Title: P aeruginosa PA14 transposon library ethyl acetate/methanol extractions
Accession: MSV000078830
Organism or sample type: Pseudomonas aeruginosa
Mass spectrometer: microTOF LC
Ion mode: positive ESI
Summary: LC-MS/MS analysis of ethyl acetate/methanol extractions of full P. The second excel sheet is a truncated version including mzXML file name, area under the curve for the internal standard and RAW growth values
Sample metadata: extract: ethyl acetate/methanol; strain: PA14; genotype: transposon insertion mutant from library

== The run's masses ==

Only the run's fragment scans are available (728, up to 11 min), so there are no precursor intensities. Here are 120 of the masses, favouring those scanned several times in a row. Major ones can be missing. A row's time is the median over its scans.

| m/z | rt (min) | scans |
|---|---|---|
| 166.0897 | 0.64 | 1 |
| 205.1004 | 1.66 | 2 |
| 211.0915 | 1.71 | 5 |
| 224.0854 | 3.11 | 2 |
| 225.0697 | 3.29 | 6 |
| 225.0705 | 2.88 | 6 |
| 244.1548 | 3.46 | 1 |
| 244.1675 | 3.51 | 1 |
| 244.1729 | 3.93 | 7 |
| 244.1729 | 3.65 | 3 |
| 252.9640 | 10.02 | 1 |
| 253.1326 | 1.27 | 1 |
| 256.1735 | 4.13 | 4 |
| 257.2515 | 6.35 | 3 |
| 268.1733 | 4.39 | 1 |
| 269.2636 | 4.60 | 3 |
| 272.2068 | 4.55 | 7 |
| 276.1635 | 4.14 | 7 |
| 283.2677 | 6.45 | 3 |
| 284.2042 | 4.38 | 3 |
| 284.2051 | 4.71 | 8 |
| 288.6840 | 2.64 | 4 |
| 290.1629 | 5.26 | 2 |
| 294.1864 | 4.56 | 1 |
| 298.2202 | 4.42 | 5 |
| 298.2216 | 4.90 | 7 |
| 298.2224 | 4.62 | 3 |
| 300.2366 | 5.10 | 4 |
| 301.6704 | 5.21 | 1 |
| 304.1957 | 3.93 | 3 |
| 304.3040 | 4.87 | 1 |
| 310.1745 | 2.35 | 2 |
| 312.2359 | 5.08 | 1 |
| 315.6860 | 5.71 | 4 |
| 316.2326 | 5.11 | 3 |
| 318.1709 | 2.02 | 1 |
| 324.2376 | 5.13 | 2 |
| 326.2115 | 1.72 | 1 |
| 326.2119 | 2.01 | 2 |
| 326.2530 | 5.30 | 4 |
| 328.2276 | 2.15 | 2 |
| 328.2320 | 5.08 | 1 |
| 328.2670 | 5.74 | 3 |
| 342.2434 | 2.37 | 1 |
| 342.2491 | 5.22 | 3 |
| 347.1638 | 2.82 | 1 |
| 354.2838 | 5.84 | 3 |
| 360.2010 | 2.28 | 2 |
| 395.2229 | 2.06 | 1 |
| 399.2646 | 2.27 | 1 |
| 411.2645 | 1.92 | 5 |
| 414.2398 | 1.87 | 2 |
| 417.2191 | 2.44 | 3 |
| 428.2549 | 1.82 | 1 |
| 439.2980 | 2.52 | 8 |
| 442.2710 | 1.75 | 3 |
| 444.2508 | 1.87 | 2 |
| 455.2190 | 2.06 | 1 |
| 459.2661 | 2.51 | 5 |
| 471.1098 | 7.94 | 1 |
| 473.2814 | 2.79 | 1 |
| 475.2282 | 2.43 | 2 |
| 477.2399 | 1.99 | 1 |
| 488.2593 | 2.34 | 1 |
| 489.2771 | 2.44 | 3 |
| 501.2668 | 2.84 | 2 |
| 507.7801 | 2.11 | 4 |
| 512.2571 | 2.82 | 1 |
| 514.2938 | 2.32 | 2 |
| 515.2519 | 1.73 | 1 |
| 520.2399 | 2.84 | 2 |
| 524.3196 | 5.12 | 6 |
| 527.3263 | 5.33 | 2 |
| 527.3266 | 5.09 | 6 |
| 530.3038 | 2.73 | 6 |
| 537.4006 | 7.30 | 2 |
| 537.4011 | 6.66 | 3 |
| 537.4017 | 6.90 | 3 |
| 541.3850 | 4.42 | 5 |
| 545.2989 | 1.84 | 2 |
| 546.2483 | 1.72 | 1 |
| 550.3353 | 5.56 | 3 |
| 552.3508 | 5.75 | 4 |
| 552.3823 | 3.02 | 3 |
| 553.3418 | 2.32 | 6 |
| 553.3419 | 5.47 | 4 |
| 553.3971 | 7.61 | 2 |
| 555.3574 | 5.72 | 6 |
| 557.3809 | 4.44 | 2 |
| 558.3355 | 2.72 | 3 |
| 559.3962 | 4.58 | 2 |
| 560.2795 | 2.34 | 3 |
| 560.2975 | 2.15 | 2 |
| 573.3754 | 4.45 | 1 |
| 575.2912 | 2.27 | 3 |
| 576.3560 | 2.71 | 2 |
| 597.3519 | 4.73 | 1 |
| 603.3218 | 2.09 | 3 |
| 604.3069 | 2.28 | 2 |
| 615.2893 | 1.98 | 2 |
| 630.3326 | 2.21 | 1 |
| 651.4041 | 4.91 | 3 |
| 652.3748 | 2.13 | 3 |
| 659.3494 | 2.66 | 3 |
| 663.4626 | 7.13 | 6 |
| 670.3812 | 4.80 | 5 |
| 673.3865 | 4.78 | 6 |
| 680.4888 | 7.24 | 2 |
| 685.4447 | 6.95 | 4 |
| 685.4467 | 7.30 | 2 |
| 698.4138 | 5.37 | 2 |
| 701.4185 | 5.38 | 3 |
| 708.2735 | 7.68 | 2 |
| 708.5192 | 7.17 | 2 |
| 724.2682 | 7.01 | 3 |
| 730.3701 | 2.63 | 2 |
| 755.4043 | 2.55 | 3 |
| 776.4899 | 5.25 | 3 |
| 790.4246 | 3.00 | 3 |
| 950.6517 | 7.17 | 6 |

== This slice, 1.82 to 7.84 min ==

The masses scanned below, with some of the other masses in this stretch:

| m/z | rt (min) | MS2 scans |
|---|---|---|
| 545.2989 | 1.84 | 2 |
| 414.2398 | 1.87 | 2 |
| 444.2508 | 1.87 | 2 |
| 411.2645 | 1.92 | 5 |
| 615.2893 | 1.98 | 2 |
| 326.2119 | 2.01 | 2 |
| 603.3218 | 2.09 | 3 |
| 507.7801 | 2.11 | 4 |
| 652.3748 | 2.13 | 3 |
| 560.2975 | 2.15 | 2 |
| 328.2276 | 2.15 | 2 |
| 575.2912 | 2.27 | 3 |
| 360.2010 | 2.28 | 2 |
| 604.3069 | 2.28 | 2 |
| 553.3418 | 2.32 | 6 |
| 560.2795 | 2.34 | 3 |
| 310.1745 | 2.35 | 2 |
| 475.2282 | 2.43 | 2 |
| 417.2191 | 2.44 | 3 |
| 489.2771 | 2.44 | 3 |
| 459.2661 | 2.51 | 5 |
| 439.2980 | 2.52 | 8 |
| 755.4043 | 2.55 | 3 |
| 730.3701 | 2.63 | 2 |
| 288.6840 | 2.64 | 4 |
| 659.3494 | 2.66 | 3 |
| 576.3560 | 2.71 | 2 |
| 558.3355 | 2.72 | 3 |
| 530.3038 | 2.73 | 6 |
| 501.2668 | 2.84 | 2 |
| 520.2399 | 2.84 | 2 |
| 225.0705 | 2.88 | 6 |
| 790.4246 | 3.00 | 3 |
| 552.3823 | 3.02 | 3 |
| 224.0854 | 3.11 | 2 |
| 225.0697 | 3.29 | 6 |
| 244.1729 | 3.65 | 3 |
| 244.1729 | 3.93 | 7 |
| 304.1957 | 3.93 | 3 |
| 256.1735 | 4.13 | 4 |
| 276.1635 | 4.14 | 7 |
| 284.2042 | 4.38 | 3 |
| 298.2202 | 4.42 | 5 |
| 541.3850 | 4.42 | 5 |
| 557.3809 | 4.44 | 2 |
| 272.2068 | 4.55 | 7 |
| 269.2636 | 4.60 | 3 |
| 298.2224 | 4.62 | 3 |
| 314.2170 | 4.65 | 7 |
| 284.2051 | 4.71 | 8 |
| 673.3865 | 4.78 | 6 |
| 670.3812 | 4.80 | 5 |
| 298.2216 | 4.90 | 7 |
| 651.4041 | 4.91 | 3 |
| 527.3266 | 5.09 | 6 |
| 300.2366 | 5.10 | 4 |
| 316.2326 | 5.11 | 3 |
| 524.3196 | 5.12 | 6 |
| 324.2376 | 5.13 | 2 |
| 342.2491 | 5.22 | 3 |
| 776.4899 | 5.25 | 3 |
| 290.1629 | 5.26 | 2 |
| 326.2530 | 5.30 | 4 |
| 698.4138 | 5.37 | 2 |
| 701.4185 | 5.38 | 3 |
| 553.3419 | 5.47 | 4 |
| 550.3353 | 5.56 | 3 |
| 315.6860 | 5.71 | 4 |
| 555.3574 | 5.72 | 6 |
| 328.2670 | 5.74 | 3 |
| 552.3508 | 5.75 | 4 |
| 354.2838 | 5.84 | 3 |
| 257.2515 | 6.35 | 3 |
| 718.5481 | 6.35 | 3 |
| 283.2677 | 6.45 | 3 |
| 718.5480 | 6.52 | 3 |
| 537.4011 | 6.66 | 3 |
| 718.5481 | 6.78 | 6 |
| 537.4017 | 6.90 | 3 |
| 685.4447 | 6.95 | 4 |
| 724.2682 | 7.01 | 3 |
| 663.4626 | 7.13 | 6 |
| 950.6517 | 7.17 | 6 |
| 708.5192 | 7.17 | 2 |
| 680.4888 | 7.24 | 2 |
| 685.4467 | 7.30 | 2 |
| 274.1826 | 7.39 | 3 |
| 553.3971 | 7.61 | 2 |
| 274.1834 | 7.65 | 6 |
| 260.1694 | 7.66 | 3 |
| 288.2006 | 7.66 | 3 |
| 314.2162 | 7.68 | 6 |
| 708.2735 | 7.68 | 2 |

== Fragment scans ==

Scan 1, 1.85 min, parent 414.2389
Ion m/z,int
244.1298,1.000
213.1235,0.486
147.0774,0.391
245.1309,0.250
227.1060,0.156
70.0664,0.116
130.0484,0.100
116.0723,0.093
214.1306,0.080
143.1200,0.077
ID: C18H32N5O6+; most likely C18H31N5O6 as [M+H]+. No structure assigned. (p = 0.94). Class: Polypeptides.
Chance of each structure for C18H31N5O6 [M+H]+:
CCC(C)C(NC(=O)CN)C(=O)N1CCCC1C(=O)NC(CCC(N)=O)C(=O)O (in silico) 12%
CC(C)CC(NC(=O)CN)C(=O)N1CCCC1C(=O)NC(CCC(N)=O)C(=O)O (in silico) 8%
not listed 80%
Assigned peaks:
70.0664 = C4H8N+
116.0723 = C5H10NO2+
147.0774 = C5H11N2O3+
213.1235 = C10H17N2O3+
214.1306 = C8H16N5O2+
227.1060 = C15H15O2+
244.1298 = C10H18N3O4+

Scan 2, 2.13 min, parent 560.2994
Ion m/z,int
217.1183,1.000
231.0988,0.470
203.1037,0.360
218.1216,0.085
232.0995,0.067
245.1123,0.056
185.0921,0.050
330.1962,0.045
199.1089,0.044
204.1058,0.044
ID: C24H42N5O10+; most likely C24H41N5O10 as [M+H]+. No structure assigned. (p = 0.99). Class: Polypeptides.
Chance of each structure for C24H41N5O10 [M+H]+:
CCC(C)C(NC(=O)C(CCC(=O)O)NC(=O)C(N)C(C)O)C(=O)N1CCCC1C(=O)NC(C(=O)O)C(C)O (in silico) 12%
CC(C)CC(NC(=O)C(CCC(=O)O)NC(=O)C(N)C(C)O)C(=O)N1CCCC1C(=O)NC(C(=O)O)C(C)O (in silico) 7%
not listed 81%
Assigned peaks:
185.0921 = C8H13N2O3+
199.1089 = C9H15N2O3+
203.1037 = C8H15N2O4+
217.1183 = C9H17N2O4+
245.1123 = C10H17N2O5+
330.1962 = C10H28N5O7+

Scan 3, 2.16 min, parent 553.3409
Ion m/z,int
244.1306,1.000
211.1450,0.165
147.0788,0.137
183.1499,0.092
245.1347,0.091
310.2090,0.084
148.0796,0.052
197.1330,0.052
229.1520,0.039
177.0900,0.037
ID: C26H45N6O7+; most likely C26H44N6O7 as [M+H]+. No structure assigned. (p = 0.93).
Chance of each structure for C26H44N6O7 [M+H]+:
CC(C)CC(N)C(=O)N1CCCC1C(=O)NC(C(=O)N1CCCC1C(=O)NC(CCC(N)=O)C(=O)O)C(C)C 51%
CCC(C)C(N)C(=O)N1CCCC1C(=O)NC(C(=O)N1CCCC1C(=O)NC(CCC(N)=O)C(=O)O)C(C)C (in silico) 4%
not listed 45%
Assigned peaks:
183.1499 = C10H19N2O+
197.1330 = C15H17+
211.1450 = C11H19N2O2+

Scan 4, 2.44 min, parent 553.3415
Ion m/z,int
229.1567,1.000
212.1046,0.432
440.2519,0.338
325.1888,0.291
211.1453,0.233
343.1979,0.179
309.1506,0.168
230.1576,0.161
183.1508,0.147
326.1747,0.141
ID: C26H45N6O7+; most likely C26H44N6O7 as [M+H]+. No structure assigned. (p = 0.94).
Assigned peaks:
183.1508 = C10H19N2O+
211.1453 = C11H19N2O2+
309.1506 = C9H21N6O6+
325.1888 = C15H25N4O4+
326.1747 = C15H24N3O5+

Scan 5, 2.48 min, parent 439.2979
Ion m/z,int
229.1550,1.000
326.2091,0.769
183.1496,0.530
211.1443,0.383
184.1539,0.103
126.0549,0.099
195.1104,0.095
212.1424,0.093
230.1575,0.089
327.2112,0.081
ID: C22H39N4O5+; most likely C22H38N4O5 as [M+H]+. No structure assigned. (p = 0.96). Class: Polypeptides.
Chance of each structure for C22H38N4O5 [M+H]+:
CC(C)CC(N)C(=O)N1CCCC1C(=O)N1CCCC1C(=O)NC(CC(C)C)C(=O)O 9%
CCC(C)C(N)C(=O)N1CCCC1C(=O)N1CCCC1C(=O)NC(CC(C)C)C(=O)O (in silico) 7%
CCC(C)C(NC(=O)C1CCCN1C(=O)C1CCCN1C(=O)C(N)CC(C)C)C(=O)O (in silico) 4%
CCC(C)C(N)C(=O)N1CCCC1C(=O)N1CCCC1C(=O)NC(C(=O)O)C(C)CC (in silico) 4%
not listed 76%
Assigned peaks:
126.0549 = C6H8NO2+
183.1496 = C10H19N2O+
211.1443 = C11H19N2O2+
212.1424 = C15H18N+
229.1550 = C11H21N2O3+

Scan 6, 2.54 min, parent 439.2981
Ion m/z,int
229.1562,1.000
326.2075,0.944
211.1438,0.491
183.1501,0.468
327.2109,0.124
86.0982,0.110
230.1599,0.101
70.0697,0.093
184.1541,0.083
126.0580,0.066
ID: C22H39N4O5+; most likely C22H38N4O5 as [M+H]+. No structure assigned. (p = 0.98). Class: Polypeptides.
Chance of each structure for C22H38N4O5 [M+H]+:
CC(C)CC(N)C(=O)N1CCCC1C(=O)N1CCCC1C(=O)NC(CC(C)C)C(=O)O 9%
CCC(C)C(N)C(=O)N1CCCC1C(=O)N1CCCC1C(=O)NC(CC(C)C)C(=O)O (in silico) 7%
CCC(C)C(NC(=O)C1CCCN1C(=O)C1CCCN1C(=O)C(N)CC(C)C)C(=O)O (in silico) 4%
CCC(C)C(N)C(=O)N1CCCC1C(=O)N1CCCC1C(=O)NC(C(=O)O)C(C)CC (in silico) 4%
not listed 76%
Assigned peaks:
86.0982 = C5H12N+
183.1501 = C10H19N2O+
211.1438 = C11H19N2O2+

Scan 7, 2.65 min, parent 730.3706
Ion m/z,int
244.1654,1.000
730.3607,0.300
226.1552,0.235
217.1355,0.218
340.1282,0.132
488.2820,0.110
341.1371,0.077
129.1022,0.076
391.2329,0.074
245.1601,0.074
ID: C35H52N7O8S+; most likely C35H51N7O8S as [M+H]+. No structure assigned. (p = 0.95). Class: Polypeptides.
Chance of each structure for C35H51N7O8S [M+H]+:
CSCCC(NC(=O)C1CCC(=O)N1)C(=O)N1CCCC1C(=O)NC(Cc1ccccc1)C(=O)N1CCCC1C(=O)NC(CCCCN)C(=O)O (in silico) 22%
not listed 78%
Assigned peaks:
129.1022 = C6H13N2O+
226.1552 = C11H20N3O2+
244.1654 = C11H22N3O3+
245.1601 = C10H21N4O3+
730.3607 = C35H52N7O8S+ (precursor)

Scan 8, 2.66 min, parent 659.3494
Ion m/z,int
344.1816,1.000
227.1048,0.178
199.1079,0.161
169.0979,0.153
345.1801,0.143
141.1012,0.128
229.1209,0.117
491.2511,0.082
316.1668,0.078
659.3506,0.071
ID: C32H47N6O9+; most likely C32H46N6O9 as [M+H]+. No structure assigned. (p = 0.96). Class: Carboxylic acids and derivatives.
Chance of each structure for C32H46N6O9 [M+H]+:
CC(N)C(=O)N1CCCC1C(=O)NC(Cc1ccccc1)C(=O)N1CCCC1C(=O)NC(CCC(=O)O)C(=O)NC(C(=O)O)C(C)C (in silico) 22%
not listed 78%
Assigned peaks:
141.1012 = C7H13N2O+
169.0979 = C8H13N2O2+
199.1079 = C9H15N2O3+

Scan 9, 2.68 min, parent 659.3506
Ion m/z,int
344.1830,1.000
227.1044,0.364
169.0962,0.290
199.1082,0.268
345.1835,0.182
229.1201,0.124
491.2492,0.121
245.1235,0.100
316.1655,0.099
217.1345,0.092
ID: C32H47N6O9+; most likely C32H46N6O9 as [M+H]+. No structure assigned. (p = 0.99). Class: Carboxylic acids and derivatives.
Chance of each structure for C32H46N6O9 [M+H]+:
CC(N)C(=O)N1CCCC1C(=O)NC(Cc1ccccc1)C(=O)N1CCCC1C(=O)NC(CCC(=O)O)C(=O)NC(C(=O)O)C(C)C (in silico) 22%
not listed 78%
Assigned peaks:
169.0962 = C8H13N2O2+
199.1082 = C9H15N2O3+
217.1345 = C13H17N2O+
245.1235 = C9H17N4O4+
316.1655 = C17H22N3O3+

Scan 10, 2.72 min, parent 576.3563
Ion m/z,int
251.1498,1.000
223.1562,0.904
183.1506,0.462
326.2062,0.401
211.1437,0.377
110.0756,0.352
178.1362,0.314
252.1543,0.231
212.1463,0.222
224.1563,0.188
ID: C28H46N7O6+; most likely C28H45N7O6 as [M+H]+. No structure assigned. (p = 0.94). Class: Polypeptides.
Assigned peaks:
183.1506 = C10H19N2O+
211.1437 = C11H19N2O2+

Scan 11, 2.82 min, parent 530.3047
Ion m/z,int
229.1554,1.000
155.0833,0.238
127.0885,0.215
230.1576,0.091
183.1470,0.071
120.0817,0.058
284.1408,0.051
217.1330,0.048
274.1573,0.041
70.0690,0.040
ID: C27H40N5O6+; most likely C27H39N5O6 as [M+H]+. No structure assigned. (p = 0.99). Class: Polypeptides.
Chance of each structure for C27H39N5O6 [M+H]+:
CCC(C)C(NC(=O)C1CCCN1C(=O)C(Cc1ccccc1)NC(=O)C1CCCN1C(=O)CN)C(=O)O 49%
CC(C)CC(NC(=O)C1CCCN1C(=O)C(Cc1ccccc1)NC(=O)C1CCCN1C(=O)CN)C(=O)O 21%
not listed 30%
Assigned peaks:
120.0817 = C8H10N+
155.0833 = C7H11N2O2+
217.1330 = C13H17N2O+
229.1554 = C11H21N2O3+

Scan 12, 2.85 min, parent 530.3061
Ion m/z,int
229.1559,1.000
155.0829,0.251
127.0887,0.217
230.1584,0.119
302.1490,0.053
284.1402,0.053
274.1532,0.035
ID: C27H40N5O6+; most likely C27H39N5O6 as [M+H]+. No structure assigned. (p = 0.99). Class: Polypeptides.
Chance of each structure for C27H39N5O6 [M+H]+:
CCC(C)C(NC(=O)C1CCCN1C(=O)C(Cc1ccccc1)NC(=O)C1CCCN1C(=O)CN)C(=O)O 49%
CC(C)CC(NC(=O)C1CCCN1C(=O)C(Cc1ccccc1)NC(=O)C1CCCN1C(=O)CN)C(=O)O 21%
not listed 30%
Assigned peaks:
155.0829 = C7H11N2O2+

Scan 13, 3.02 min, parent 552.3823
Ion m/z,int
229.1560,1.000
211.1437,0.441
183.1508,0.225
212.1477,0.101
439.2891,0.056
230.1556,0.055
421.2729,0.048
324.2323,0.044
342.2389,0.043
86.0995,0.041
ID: C28H50N5O6+; most likely C28H49N5O6 as [M+H]+. No structure assigned. (p = 0.94).
Chance of each structure for C28H49N5O6 [M+H]+:
CC(C)CC(N)C(=O)N1CCCC1C(=O)NC(CC(C)C)C(=O)N1CCCC1C(=O)NC(CC(C)C)C(=O)O 33%
CCC(C)C(N)C(=O)N1CCCC1C(=O)NC(C(=O)N1CCCC1C(=O)NC(C(=O)O)C(C)CC)C(C)CC (in silico) 10%
not listed 57%
Assigned peaks:
183.1508 = C10H19N2O+
211.1437 = C11H19N2O2+
230.1556 = C15H20NO+
439.2891 = C22H39N4O5+

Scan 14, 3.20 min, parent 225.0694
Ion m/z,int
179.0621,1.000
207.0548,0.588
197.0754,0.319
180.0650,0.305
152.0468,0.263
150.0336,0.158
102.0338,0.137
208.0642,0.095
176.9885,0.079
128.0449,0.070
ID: phenazine-1-carboxylic acid, O=C(O)c1cccc2nc3ccccc3nc12; C13H8N2O2, [M+H]+. No standard was run. (p = 0.97). Class: Diazanaphthalenes.
Chance of each structure for C13H8N2O2 [M+H]+:
phenazine-1-carboxylic acid, O=C(O)c1cccc2nc3ccccc3nc12 97%
not listed 3%
Assigned peaks:
102.0338 = C7H4N+
179.0621 = C12H7N2+
207.0548 = C13H7N2O+

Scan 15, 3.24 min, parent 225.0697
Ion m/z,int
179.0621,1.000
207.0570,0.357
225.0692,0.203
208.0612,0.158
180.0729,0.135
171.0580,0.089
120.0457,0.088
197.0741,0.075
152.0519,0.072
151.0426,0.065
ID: phenazine-1-carboxylic acid, O=C(O)c1cccc2nc3ccccc3nc12; C13H8N2O2, [M+H]+. No standard was run. (p = 0.94). Class: Diazanaphthalenes.
Chance of each structure for C13H8N2O2 [M+H]+:
phenazine-1-carboxylic acid, O=C(O)c1cccc2nc3ccccc3nc12 94%
not listed 6%
Assigned peaks:
120.0457 = C7H6NO+
179.0621 = C12H7N2+
207.0570 = C13H7N2O+

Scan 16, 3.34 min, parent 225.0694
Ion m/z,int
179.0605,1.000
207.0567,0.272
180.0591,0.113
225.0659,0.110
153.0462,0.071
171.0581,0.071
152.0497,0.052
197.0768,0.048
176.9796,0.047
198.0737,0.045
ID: phenazine-1-carboxylic acid, O=C(O)c1cccc2nc3ccccc3nc12; C13H8N2O2, [M+H]+. No standard was run. (p = 0.99). Class: Diazanaphthalenes.
Chance of each structure for C13H8N2O2 [M+H]+:
phenazine-1-carboxylic acid, O=C(O)c1cccc2nc3ccccc3nc12 99%
not listed 1%
Assigned peaks:
152.0497 = C11H6N+
179.0605 = C12H7N2+
207.0567 = C13H7N2O+
225.0659 = C13H9N2O2+ (precursor)

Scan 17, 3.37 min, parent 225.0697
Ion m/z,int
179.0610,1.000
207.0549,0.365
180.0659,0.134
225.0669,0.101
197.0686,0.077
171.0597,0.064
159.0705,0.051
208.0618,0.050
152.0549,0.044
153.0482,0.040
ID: phenazine-1-carboxylic acid, O=C(O)c1cccc2nc3ccccc3nc12; C13H8N2O2, [M+H]+. No standard was run. (p = 0.94). Class: Diazanaphthalenes.
Chance of each structure for C13H8N2O2 [M+H]+:
phenazine-1-carboxylic acid, O=C(O)c1cccc2nc3ccccc3nc12 94%
not listed 6%
Assigned peaks:
179.0610 = C12H7N2+
197.0686 = C12H9N2O+
207.0549 = C13H7N2O+
225.0669 = C13H9N2O2+ (precursor)

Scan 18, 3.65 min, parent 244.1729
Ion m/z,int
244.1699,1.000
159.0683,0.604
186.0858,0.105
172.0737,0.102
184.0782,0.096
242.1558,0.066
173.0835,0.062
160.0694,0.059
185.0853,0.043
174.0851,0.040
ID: HHQ, CCCCCCCc1cc(=O)c2ccccc2[nH]1; C16H21NO, [M+H]+. No standard was run. (p = 0.93). Class: Quinolines and derivatives.
Chance of each structure for C16H21NO [M+H]+:
HHQ, CCCCCCCc1cc(=O)c2ccccc2[nH]1 93%
not listed 7%
Assigned peaks:
172.0737 = C11H10NO+
244.1699 = C16H22NO+ (precursor)

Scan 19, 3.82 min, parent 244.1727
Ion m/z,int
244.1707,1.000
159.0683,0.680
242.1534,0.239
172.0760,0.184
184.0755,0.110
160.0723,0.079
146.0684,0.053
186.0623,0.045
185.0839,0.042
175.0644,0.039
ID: HHQ, CCCCCCCc1cc(=O)c2ccccc2[nH]1; C16H21NO, [M+H]+. No standard was run. (p = 0.93). Class: Quinolines and derivatives.
Chance of each structure for C16H21NO [M+H]+:
HHQ, CCCCCCCc1cc(=O)c2ccccc2[nH]1 93%
not listed 7%
Assigned peaks:
172.0760 = C11H10NO+
244.1707 = C16H22NO+ (precursor)

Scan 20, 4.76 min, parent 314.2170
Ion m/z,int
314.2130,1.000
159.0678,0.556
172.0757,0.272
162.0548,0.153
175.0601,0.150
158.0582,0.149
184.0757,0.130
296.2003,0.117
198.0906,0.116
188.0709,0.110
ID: C20H28NO2+; most likely C20H27NO2 as [M+H]+. No structure assigned. (p = 0.91). Class: Quinolines and derivatives.
Assigned peaks:
158.0582 = C10H8NO+
162.0548 = C9H8NO2+
172.0757 = C11H10NO+
184.0757 = C12H10NO+
188.0709 = C11H10NO2+
198.0906 = C13H12NO+
296.2003 = C20H26NO+

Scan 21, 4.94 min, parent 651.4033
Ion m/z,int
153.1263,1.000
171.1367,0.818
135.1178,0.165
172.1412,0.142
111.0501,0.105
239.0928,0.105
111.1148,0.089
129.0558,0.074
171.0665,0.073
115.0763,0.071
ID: C32H59O13+; most likely C32H58O13 as [M+H]+. No structure assigned. (p = 0.94). Class: Fatty Acyls.
Chance of each structure for C32H58O13 [M+H]+:
Rha-Rha-C10-C10, CCCCCCCC(CC(=O)O)OC(=O)CC(CCCCCCC)OC1OC(C)C(O)C(O)C1OC1OC(C)C(O)C(O)C1O 50%
CCCCCCCC(CC(=O)O)OC(=O)CC(CCCCCCC)OC1OC(C)C(O)C(OC2OC(C)C(O)C(O)C2O)C1O 8%
not listed 42%
Assigned peaks:
115.0763 = C6H11O2+
129.0558 = C6H9O3+
135.1178 = C10H15+
153.1263 = C10H17O+
171.0665 = C8H11O4+
171.1367 = C10H19O2+
239.0928 = C12H15O5+

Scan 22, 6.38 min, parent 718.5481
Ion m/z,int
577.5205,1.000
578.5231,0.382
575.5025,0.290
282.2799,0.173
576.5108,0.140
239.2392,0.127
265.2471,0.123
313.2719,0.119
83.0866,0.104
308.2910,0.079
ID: Ion formula C39H77NO8P+; adduct and structure open. (p = 0.95). Class: Glycerophospholipids.
Assigned peaks:
83.0866 = C6H11+
239.2392 = C16H31O+
282.2799 = C18H36NO+
313.2719 = C19H37O3+
575.5025 = C37H67O4+
576.5108 = C33H71NO4P+
577.5205 = C37H69O4+

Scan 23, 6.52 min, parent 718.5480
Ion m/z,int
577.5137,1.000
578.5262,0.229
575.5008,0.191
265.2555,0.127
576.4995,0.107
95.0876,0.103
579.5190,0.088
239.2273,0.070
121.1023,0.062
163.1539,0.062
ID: Ion formula C39H77NO8P+; adduct and structure open. (p = 0.95). Class: Glycerophospholipids.
Assigned peaks:
121.1023 = C9H13+
265.2555 = C18H33O+
576.4995 = C36H66NO4+
578.5262 = C33H73NO4P+

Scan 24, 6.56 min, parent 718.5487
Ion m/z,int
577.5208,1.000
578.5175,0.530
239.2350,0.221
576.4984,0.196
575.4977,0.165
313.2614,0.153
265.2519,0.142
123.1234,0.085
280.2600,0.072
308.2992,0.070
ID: Ion formula C39H77NO8P+; adduct and structure open. (p = 0.95). Class: Glycerophospholipids.
Assigned peaks:
239.2350 = C16H31O+
265.2519 = C18H33O+
576.4984 = C36H66NO4+
577.5208 = C37H69O4+
578.5175 = C36H68NO4+

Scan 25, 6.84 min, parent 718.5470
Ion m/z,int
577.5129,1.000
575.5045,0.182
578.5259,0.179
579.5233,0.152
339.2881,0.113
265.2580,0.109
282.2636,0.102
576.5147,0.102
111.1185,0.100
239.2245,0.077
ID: Ion formula C39H77NO8P+; adduct and structure open. (p = 0.95). Class: Glycerophospholipids.
Assigned peaks:
111.1185 = C8H15+
339.2881 = C21H39O3+
575.5045 = C37H67O4+
578.5259 = C33H73NO4P+

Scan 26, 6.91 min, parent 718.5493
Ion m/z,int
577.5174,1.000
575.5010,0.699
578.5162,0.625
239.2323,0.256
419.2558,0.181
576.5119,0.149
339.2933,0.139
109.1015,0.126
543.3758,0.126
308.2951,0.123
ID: Ion formula C39H77NO8P+; adduct and structure open. (p = 0.95). Class: Glycerophospholipids.
Assigned peaks:
109.1015 = C8H13+
308.2951 = C20H38NO+
419.2558 = C21H40O6P+
576.5119 = C33H71NO4P+
577.5174 = C37H69O4+
578.5162 = C36H68NO4+

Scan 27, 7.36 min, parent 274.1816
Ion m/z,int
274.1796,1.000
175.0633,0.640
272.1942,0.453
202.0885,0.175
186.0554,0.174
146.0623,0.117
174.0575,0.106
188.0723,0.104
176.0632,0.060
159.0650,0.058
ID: C17H24NO2+; most likely C17H23NO2 as [M+H]+. No structure assigned. (p = 0.93). Class: Quinolines and derivatives.
Chance of each structure for C17H23NO2 [M+H]+:
CCCCCCCc1[nH]c2ccccc2c(=O)c1OC (in silico) 6%
2-heptyl-1-methoxy-4(1H)-quinolinone, CCCCCCCc1cc(=O)c2ccccc2n1OC 5%
3-hydroxy-2-octyl-1H-quinolin-4-one, CCCCCCCCc1nc2ccccc2c(O)c1O (in silico) 3%
not listed 86%
Assigned peaks:
188.0723 = C11H10NO2+
202.0885 = C12H12NO2+
274.1796 = C17H24NO2+ (precursor)

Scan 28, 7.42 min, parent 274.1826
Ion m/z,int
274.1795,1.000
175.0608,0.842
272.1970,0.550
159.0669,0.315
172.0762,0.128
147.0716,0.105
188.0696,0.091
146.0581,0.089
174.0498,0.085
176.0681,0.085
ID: C17H24NO2+; most likely C17H23NO2 as [M+H]+. No structure assigned. (p = 0.97). Class: Quinolines and derivatives.
Chance of each structure for C17H23NO2 [M+H]+:
1-hydroxy-2-octylquinolin-4-one, CCCCCCCCc1cc(=O)c2ccccc2n1O 11%
3-hydroxy-2-octyl-1H-quinolin-4-one, CCCCCCCCc1nc2ccccc2c(O)c1O (in silico) 11%
2-heptyl-1-methoxy-4(1H)-quinolinone, CCCCCCCc1cc(=O)c2ccccc2n1OC 7%
CCCCCCCc1[nH]c2ccccc2c(=O)c1OC (in silico) 3%
not listed 68%
Assigned peaks:
172.0762 = C11H10NO+
188.0696 = C11H10NO2+
274.1795 = C17H24NO2+ (precursor)

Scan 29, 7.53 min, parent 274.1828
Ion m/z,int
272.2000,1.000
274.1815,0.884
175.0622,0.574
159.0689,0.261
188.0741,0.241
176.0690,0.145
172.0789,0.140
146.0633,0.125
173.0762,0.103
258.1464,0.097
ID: Tentative composition C17H24NO2+. A better scan would help confirm this.

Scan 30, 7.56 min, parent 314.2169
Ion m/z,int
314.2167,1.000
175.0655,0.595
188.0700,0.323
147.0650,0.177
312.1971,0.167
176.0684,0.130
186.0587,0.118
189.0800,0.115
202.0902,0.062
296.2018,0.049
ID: Likely metal adduct ion. (p = 0.77)

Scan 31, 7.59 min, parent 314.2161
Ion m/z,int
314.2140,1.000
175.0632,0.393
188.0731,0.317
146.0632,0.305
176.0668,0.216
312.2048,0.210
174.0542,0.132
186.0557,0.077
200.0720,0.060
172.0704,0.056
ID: Likely metal adduct ion. (p = 0.77)

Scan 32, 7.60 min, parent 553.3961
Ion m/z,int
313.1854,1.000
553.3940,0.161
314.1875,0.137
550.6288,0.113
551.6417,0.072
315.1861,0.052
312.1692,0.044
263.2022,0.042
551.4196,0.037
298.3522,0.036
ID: Tentative composition C30H58NaO5S+. A better scan would help confirm this. (p = 0.61).
Chance of each structure for C30H58O5S [M+Na]+:
Didodecyl 3,3'-sulphinylbispropionate, CCCCCCCCCCCCOC(=O)CC[S+]([O-])CCC(=O)OCCCCCCCCCCCC 20%
not listed 80%
Assigned peaks:
313.1854 = C17H29O3S+
553.3940 = C30H58NaO5S+ (precursor)

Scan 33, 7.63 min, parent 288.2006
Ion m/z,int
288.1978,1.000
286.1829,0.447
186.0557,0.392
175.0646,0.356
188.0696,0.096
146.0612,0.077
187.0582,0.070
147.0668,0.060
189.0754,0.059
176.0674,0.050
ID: Reads as calcium adduct ion (CaC17H30N+). (p = 0.56)

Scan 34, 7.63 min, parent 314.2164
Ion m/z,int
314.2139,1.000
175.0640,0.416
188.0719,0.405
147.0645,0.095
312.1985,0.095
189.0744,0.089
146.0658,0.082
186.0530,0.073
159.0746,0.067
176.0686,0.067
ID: Likely metal adduct ion. (p = 0.77)

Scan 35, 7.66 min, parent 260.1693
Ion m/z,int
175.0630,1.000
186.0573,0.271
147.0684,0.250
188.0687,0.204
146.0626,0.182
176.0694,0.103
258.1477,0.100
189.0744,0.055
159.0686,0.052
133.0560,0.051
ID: C16H22NO2+; most likely C16H21NO2 as [M+H]+. No structure assigned. (p = 0.75).
Chance of each structure for C16H21NO2 [M+H]+:
2-heptyl-3-hydroxy-4(1H)-Quinolone, CCCCCCCc1nc2ccccc2c(O)c1O 24%
not listed 76%
Assigned peaks:
176.0694 = C10H10NO2+
188.0687 = C11H10NO2+

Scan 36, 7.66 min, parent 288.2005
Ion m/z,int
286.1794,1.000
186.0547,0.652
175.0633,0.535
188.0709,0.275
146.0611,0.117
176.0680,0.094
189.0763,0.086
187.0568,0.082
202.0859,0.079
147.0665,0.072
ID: Reads as calcium adduct ion (CaC17H30N+). (p = 0.56)

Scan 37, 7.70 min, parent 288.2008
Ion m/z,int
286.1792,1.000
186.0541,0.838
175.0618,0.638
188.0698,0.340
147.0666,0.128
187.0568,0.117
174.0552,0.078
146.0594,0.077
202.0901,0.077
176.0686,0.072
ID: Reads as calcium adduct ion (CaC17H30N+). (p = 0.56)

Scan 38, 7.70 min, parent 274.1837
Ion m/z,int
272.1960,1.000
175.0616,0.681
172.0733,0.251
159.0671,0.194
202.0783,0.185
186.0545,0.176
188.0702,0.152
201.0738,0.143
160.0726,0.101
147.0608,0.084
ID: Tentative composition C17H24NO2+. A better scan would help confirm this.

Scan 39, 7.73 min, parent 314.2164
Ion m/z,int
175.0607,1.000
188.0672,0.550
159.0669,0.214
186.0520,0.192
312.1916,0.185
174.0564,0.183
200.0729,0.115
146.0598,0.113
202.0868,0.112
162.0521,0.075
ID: Reads as calcium adduct ion (CaC17H33NNa+). (p = 0.69)

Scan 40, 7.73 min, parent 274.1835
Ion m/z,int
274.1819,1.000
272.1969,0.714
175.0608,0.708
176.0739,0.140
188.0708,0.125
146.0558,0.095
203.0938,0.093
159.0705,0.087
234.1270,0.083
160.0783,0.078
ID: Tentative composition C17H24NO2+. A better scan would help confirm this.

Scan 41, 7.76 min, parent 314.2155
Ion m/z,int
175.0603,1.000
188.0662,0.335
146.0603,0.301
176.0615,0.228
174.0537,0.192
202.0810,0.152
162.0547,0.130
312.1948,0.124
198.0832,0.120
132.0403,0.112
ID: Likely metal adduct ion. (p = 0.77)

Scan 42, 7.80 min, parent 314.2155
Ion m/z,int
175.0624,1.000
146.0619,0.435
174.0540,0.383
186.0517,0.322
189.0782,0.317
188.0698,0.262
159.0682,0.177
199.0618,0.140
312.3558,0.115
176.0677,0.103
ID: Likely metal adduct ion. (p = 0.77)

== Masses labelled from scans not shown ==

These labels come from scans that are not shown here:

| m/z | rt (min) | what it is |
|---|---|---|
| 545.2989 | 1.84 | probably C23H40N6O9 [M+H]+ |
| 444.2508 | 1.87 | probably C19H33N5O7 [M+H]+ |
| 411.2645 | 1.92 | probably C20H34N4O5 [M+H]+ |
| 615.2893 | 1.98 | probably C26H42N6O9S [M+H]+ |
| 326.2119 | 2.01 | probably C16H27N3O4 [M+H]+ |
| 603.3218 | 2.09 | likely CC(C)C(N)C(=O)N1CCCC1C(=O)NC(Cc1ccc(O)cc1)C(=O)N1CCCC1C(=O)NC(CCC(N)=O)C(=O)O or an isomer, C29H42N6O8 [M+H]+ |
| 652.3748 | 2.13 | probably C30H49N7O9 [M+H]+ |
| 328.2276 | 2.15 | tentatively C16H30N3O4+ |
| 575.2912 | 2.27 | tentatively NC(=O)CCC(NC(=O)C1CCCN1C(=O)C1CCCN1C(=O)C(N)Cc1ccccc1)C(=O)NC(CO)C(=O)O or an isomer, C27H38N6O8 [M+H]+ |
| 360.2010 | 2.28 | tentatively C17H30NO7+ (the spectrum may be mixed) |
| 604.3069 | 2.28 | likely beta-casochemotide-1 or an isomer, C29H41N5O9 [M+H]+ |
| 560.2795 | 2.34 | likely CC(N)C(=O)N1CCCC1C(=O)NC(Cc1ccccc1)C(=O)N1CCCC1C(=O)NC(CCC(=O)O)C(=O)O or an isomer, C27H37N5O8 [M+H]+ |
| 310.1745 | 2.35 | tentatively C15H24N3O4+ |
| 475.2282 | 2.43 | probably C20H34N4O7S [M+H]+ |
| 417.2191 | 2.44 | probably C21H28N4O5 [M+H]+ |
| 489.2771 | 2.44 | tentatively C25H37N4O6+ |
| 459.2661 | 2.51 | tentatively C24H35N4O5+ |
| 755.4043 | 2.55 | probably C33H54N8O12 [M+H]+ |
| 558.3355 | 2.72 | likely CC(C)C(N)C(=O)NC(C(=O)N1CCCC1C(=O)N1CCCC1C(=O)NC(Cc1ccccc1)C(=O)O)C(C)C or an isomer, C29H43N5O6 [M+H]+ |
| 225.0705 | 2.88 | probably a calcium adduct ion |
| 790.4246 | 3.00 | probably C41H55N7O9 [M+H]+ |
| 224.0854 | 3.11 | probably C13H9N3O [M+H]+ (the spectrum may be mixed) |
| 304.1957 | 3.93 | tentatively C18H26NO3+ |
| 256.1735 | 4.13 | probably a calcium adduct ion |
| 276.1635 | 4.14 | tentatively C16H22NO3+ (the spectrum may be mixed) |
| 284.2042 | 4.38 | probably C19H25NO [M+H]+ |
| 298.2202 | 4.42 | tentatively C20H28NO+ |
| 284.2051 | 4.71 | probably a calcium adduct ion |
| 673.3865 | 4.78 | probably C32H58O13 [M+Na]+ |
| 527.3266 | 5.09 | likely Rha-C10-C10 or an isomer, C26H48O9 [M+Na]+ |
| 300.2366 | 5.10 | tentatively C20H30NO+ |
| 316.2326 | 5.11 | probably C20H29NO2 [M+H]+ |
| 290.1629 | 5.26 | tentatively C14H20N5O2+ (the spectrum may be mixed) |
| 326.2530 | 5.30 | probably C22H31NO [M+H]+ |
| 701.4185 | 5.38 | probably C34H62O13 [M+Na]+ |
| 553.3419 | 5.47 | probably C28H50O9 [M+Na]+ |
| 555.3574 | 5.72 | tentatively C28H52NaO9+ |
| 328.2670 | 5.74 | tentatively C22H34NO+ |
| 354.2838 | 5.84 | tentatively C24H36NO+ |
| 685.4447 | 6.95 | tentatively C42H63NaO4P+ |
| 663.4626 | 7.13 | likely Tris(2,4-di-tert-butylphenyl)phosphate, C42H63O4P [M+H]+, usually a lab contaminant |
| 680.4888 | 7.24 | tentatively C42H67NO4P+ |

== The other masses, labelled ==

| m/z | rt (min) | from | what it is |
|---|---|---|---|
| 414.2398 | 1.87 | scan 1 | probably C18H31N5O6 [M+H]+ |
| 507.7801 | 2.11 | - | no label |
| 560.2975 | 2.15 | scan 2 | probably C24H41N5O10 [M+H]+ |
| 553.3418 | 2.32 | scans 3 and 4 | probably C26H44N6O7 [M+H]+ |
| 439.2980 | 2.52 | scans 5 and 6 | probably C22H38N4O5 [M+H]+ |
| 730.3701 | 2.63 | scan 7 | probably C35H51N7O8S [M+H]+ |
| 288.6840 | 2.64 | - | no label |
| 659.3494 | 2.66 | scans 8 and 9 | probably C32H46N6O9 [M+H]+ |
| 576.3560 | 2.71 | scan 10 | probably C28H45N7O6 [M+H]+ |
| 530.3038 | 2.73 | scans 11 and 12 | probably C27H39N5O6 [M+H]+ |
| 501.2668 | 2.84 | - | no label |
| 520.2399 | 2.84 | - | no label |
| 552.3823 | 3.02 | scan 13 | probably C28H49N5O6 [M+H]+ |
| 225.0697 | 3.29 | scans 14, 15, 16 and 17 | phenazine-1-carboxylic acid, C13H8N2O2 [M+H]+ |
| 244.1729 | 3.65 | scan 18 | HHQ, C16H21NO [M+H]+ |
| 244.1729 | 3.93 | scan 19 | HHQ, C16H21NO [M+H]+ |
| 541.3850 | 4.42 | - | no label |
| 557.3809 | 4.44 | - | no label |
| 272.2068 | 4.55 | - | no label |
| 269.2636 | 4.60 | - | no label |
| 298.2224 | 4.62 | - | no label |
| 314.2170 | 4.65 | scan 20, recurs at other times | probably C20H27NO2 [M+H]+ (perhaps background, or a peak's tail) |
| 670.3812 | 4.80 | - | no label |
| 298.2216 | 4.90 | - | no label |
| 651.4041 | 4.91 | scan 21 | probably C32H58O13 [M+H]+ |
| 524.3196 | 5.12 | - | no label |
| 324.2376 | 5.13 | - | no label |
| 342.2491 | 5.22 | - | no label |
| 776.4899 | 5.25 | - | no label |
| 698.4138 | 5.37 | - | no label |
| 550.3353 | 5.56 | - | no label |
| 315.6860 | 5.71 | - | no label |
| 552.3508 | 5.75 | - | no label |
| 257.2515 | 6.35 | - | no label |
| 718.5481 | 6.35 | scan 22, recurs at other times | C39H77NO8P+ (perhaps background, or a peak's tail) |
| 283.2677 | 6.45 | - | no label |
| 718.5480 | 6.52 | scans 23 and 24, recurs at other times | C39H77NO8P+ (perhaps background, or a peak's tail) |
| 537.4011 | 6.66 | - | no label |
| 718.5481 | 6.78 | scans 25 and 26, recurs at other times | C39H77NO8P+ (perhaps background, or a peak's tail) |
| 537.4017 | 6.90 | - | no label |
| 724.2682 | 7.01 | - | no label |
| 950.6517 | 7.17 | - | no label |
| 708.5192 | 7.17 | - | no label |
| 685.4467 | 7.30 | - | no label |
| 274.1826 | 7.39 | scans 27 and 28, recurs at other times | probably C17H23NO2 [M+H]+ (perhaps background, or a peak's tail) |
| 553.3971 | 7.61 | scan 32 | tentatively C30H58NaO5S+ |
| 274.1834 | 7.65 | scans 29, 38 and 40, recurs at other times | tentatively C17H24NO2+ (perhaps background, or a peak's tail) |
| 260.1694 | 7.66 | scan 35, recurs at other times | probably C16H21NO2 [M+H]+ (perhaps background, or a peak's tail) |
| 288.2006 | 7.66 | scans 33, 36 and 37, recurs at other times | probably a calcium adduct ion (perhaps background, or a peak's tail) |
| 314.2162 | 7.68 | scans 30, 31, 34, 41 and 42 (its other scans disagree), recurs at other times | probably a metal adduct ion (perhaps background, or a peak's tail) |
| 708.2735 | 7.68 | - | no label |